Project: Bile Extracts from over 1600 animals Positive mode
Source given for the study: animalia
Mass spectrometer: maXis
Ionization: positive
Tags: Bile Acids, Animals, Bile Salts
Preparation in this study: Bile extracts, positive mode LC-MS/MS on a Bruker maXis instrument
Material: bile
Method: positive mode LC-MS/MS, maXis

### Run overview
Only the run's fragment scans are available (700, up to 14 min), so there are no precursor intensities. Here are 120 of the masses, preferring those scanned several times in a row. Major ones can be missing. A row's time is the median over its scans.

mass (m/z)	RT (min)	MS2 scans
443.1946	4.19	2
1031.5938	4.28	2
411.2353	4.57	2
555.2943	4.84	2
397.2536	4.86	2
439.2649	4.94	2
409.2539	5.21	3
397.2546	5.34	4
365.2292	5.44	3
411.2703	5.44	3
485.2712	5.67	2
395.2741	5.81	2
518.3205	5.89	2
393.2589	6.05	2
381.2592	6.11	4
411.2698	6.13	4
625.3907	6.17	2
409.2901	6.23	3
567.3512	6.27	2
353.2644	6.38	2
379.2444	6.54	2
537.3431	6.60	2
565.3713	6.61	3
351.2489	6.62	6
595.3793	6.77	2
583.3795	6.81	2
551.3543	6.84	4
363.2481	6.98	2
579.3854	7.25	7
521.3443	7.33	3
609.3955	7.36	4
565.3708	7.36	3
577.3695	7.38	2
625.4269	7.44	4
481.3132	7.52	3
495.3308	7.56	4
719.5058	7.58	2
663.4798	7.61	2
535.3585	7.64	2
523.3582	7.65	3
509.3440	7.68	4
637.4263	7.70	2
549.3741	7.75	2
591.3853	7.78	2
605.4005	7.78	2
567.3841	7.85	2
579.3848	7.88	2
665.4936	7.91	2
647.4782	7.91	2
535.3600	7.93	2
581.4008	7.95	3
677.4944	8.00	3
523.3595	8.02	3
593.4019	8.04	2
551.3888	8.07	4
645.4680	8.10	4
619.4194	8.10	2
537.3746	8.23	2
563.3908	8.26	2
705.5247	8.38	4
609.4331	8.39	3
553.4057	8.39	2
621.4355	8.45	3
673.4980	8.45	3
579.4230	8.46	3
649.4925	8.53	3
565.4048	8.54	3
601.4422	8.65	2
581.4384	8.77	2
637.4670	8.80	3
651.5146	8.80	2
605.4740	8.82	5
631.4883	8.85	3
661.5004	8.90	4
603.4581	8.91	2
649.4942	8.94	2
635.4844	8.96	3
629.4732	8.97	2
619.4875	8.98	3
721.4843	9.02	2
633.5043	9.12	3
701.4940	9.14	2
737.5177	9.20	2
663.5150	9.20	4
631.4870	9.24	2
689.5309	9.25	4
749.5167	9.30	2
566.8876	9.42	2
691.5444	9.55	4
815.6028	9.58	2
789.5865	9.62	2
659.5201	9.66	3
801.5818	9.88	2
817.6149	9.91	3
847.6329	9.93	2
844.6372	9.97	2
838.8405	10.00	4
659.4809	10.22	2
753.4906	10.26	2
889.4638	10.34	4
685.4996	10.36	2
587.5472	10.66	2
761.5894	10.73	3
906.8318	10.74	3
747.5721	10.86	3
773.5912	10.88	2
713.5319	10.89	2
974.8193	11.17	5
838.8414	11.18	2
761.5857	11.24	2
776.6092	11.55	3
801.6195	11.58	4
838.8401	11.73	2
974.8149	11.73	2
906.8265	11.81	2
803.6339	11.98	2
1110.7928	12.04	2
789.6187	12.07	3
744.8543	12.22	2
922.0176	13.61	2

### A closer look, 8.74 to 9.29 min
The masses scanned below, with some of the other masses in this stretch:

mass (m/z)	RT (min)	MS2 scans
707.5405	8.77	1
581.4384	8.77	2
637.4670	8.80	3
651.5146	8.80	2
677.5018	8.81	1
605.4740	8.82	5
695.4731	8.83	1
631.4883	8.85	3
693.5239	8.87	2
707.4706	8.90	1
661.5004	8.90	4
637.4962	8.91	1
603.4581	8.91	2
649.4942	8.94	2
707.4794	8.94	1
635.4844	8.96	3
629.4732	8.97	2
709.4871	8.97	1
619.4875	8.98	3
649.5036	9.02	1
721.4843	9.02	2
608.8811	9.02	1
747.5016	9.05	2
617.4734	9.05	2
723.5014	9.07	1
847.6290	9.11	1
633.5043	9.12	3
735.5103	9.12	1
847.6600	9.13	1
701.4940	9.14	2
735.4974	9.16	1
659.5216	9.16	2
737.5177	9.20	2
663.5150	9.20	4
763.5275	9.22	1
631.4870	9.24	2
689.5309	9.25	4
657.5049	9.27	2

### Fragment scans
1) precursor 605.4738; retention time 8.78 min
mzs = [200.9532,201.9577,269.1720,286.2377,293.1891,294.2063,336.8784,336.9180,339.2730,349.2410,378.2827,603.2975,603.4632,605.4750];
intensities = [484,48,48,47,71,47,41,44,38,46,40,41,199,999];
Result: Tentative composition C35H66NaO6+. A better scan would help confirm this.

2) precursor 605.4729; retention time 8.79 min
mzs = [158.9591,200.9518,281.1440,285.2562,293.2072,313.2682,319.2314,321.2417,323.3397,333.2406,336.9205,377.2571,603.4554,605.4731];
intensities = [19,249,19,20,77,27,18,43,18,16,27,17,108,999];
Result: Tentative composition C35H66NaO6+. A better scan would help confirm this.

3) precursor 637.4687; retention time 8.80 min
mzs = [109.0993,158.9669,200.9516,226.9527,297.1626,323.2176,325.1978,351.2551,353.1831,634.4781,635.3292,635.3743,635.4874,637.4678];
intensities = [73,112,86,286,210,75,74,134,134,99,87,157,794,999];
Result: No confident formula. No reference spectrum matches.

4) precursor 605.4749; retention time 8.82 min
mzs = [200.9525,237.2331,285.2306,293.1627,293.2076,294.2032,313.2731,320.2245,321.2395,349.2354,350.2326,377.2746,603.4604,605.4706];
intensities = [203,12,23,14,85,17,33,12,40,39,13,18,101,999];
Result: Tentative composition C37H65O6+. A better scan would help confirm this.

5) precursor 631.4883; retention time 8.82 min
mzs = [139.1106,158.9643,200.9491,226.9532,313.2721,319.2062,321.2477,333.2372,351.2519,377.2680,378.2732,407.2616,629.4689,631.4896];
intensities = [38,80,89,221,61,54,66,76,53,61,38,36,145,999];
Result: Composition C37H68NaO6+; not identified further. A better scan would help confirm this.

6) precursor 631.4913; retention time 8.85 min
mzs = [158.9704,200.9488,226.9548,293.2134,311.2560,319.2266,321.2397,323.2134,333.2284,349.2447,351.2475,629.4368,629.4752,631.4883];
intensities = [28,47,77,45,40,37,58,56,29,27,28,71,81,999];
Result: Composition C37H68NaO6+; not identified further. A better scan would help confirm this.

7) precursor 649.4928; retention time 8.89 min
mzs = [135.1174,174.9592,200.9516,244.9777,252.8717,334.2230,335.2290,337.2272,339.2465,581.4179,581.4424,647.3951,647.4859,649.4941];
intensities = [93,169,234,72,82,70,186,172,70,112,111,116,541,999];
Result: Tentative composition C37H70NaO7+. Another ion of the same compound would help confirm this.

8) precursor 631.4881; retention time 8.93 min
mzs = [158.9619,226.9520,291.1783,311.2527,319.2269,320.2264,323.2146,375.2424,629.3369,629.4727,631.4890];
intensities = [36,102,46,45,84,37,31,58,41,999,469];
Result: Composition C37H68NaO6+; not identified further.

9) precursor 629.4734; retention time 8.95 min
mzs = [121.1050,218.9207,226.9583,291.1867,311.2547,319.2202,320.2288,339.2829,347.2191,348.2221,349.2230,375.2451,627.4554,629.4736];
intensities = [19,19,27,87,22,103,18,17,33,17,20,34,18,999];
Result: Composition C37H66NaO6+; not identified further. A better scan would help confirm this.

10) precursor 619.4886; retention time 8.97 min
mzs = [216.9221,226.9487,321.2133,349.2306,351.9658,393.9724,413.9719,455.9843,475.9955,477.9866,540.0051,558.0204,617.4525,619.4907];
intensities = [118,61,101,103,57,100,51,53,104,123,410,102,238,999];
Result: Tentative composition C36H68NaO6+. This spectrum alone may not be enough to confirm it. Much of the strong signal is not assigned to this ion.

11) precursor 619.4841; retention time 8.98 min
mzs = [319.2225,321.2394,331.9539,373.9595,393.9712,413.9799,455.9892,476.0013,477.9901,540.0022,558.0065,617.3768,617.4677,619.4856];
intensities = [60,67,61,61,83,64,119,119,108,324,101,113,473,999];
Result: Tentative composition C36H68NaO6+. This spectrum alone may not be enough to confirm it. Much of the strong signal is not assigned to this ion.

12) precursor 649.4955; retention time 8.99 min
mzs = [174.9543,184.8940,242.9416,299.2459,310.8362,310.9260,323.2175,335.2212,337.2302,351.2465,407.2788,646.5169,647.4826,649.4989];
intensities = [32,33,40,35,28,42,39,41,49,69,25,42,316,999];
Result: Tentative composition C37H70NaO7+. Another ion of the same compound would help confirm this.

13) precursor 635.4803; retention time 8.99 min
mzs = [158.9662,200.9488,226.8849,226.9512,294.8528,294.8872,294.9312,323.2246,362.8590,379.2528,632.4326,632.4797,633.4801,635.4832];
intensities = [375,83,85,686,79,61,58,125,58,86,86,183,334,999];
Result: Tentative composition C38H67O7+. Another ion of the same compound would help confirm this. Much of the strong signal is not assigned to this ion.

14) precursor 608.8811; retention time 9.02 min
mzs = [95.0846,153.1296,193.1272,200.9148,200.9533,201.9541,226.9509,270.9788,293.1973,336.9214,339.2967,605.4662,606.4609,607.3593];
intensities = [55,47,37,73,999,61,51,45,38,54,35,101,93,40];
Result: Reads as inorganic or metal-containing ion. Confidence 0.80.

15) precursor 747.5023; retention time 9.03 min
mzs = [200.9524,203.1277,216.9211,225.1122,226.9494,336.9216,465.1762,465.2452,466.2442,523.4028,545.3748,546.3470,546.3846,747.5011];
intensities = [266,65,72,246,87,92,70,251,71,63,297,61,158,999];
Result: Tentative composition C43H71O10+. A better scan would help confirm this.

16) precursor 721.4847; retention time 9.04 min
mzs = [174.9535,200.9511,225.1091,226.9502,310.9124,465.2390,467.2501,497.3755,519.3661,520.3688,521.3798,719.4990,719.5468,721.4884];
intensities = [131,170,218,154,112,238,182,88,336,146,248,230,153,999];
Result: Composition C39H70NaO10+; not identified further. A better scan would help confirm this.

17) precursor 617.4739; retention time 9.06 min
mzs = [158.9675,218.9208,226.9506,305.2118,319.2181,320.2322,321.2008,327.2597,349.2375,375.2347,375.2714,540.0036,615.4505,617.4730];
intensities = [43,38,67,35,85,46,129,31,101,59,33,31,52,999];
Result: Tentative composition C38H65O6+. Another ion of the same compound would help confirm this.

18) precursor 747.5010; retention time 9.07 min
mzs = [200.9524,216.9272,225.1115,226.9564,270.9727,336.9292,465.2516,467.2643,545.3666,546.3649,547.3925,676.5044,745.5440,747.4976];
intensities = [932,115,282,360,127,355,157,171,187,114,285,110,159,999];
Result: Tentative composition C43H71O10+. A better scan would help confirm this. Much of the strong signal is not assigned to this ion.

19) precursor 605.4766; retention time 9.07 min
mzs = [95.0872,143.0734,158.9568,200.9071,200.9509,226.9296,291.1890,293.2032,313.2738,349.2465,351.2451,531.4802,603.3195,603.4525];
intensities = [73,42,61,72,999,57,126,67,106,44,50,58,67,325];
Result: Tentative composition C37H65O6+. A better scan would help confirm this. Much of the strong signal is not assigned to this ion.

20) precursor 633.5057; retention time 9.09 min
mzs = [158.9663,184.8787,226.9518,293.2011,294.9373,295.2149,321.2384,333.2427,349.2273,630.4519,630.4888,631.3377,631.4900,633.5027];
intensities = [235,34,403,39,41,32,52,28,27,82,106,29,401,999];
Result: Composition C39H69O6+; not identified further. A better scan would help confirm this.

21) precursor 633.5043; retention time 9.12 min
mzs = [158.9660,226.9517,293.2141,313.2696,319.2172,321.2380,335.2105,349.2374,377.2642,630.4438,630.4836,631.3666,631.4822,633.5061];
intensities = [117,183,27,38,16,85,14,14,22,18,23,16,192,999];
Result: Composition C39H69O6+; not identified further. A better scan would help confirm this.

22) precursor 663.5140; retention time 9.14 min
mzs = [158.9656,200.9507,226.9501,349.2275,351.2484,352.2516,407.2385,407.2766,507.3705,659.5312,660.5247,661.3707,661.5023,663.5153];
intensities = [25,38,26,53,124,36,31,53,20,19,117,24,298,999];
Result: Tentative composition C38H72NaO7+. A better scan would help confirm this.

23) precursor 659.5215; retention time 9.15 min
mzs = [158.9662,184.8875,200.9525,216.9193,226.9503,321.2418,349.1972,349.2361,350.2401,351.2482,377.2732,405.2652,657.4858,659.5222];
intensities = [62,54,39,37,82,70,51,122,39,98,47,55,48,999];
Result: Composition C39H72NaO6+; not identified further. A better scan would help confirm this.

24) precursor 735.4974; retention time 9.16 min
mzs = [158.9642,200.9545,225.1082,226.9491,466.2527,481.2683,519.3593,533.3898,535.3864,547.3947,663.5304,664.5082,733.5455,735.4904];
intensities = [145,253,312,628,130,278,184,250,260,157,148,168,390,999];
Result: Tentative composition C42H72O8P+. Another ion of the same compound would help confirm this.

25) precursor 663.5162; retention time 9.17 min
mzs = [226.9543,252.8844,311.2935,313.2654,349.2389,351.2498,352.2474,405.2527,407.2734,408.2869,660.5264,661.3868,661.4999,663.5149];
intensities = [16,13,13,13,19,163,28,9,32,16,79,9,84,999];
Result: Likely formula C38H72O7 ([M+Na]+, ion C38H72NaO7+). A better scan would help confirm this. Confidence 0.79.
Peak assignments:
- m/z 663.5149 C38H72NaO7+ (precursor)
- m/z 407.2734 C22H40NaO5+
- m/z 349.2389 C21H33O4+
- m/z 311.2935 C20H39O2+

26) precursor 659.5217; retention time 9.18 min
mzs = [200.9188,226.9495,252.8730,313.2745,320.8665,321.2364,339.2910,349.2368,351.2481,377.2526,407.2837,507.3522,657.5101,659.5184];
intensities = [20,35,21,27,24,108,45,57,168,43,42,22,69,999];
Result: Composition C39H72NaO6+; not identified further. A better scan would help confirm this.

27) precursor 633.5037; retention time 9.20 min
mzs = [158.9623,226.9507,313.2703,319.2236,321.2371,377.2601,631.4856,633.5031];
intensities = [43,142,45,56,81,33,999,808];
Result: Tentative composition C39H69O6+. A better scan would help confirm this.

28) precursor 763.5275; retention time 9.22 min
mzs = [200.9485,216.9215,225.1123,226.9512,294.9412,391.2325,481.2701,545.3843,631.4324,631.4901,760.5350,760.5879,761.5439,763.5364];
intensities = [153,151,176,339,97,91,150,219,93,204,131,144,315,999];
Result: Losses from the precursor: C5H8O4 to 631.4901. No confident formula. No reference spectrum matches.

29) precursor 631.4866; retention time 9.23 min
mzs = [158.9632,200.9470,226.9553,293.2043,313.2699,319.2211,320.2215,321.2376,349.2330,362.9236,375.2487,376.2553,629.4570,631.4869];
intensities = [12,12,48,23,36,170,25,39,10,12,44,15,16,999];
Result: Likely formula C37H68O6 ([M+Na]+, ion C37H68NaO6+). Confidence 0.92. Class: Glycerolipids.
Peak assignments:
- m/z 631.4869 C37H68NaO6+ (precursor)
- m/z 375.2487 C21H36NaO4+
- m/z 349.2330 C19H34NaO4+
- m/z 321.2376 C18H34NaO3+
- m/z 319.2211 C18H32NaO3+

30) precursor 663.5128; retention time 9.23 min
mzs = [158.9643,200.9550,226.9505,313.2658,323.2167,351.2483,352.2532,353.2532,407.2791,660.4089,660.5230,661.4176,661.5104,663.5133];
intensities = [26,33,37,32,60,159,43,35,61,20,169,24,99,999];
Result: Tentative composition C38H72NaO7+. A better scan would help confirm this.

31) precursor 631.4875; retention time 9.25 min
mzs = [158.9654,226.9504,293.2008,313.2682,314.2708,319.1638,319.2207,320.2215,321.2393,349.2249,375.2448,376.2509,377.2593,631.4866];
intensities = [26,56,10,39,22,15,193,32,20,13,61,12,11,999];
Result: Likely formula C37H68O6 ([M+Na]+, ion C37H68NaO6+).

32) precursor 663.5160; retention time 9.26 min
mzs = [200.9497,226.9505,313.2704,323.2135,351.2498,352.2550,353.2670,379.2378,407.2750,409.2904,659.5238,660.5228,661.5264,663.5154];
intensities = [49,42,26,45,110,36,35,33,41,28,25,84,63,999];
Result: Tentative composition C38H72NaO7+. A better scan would help confirm this.

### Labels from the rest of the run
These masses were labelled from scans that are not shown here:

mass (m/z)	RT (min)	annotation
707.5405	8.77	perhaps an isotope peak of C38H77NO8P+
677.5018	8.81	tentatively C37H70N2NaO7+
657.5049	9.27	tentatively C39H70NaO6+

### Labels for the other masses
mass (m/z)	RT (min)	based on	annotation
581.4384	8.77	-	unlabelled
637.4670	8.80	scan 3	unlabelled
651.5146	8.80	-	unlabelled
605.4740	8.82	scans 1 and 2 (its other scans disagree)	tentatively C35H66NaO6+
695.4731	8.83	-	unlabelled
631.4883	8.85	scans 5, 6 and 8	probably C37H68NaO6+
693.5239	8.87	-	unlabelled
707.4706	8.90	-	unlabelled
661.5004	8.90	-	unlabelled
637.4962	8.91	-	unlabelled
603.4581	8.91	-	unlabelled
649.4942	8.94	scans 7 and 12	tentatively C37H70NaO7+
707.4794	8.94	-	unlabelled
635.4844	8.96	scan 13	tentatively C38H67O7+ (the spectrum may be mixed)
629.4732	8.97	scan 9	probably C37H66NaO6+
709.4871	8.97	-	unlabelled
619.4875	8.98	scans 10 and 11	tentatively C36H68NaO6+ (the spectrum may be mixed)
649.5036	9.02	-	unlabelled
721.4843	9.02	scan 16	probably C39H70NaO10+
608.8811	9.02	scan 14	probably an inorganic or metal-containing ion
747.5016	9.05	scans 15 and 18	tentatively C43H71O10+
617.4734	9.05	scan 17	tentatively C38H65O6+
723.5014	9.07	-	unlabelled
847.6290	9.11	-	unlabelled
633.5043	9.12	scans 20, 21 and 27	probably C39H69O6+
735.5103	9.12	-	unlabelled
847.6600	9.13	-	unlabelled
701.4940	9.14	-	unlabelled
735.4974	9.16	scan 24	tentatively C42H72O8P+
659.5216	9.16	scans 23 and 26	probably C39H72NaO6+
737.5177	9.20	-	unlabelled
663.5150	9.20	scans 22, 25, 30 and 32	probably C38H72O7 [M+Na]+
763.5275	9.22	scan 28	unlabelled
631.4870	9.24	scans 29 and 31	probably C37H68O6 [M+Na]+
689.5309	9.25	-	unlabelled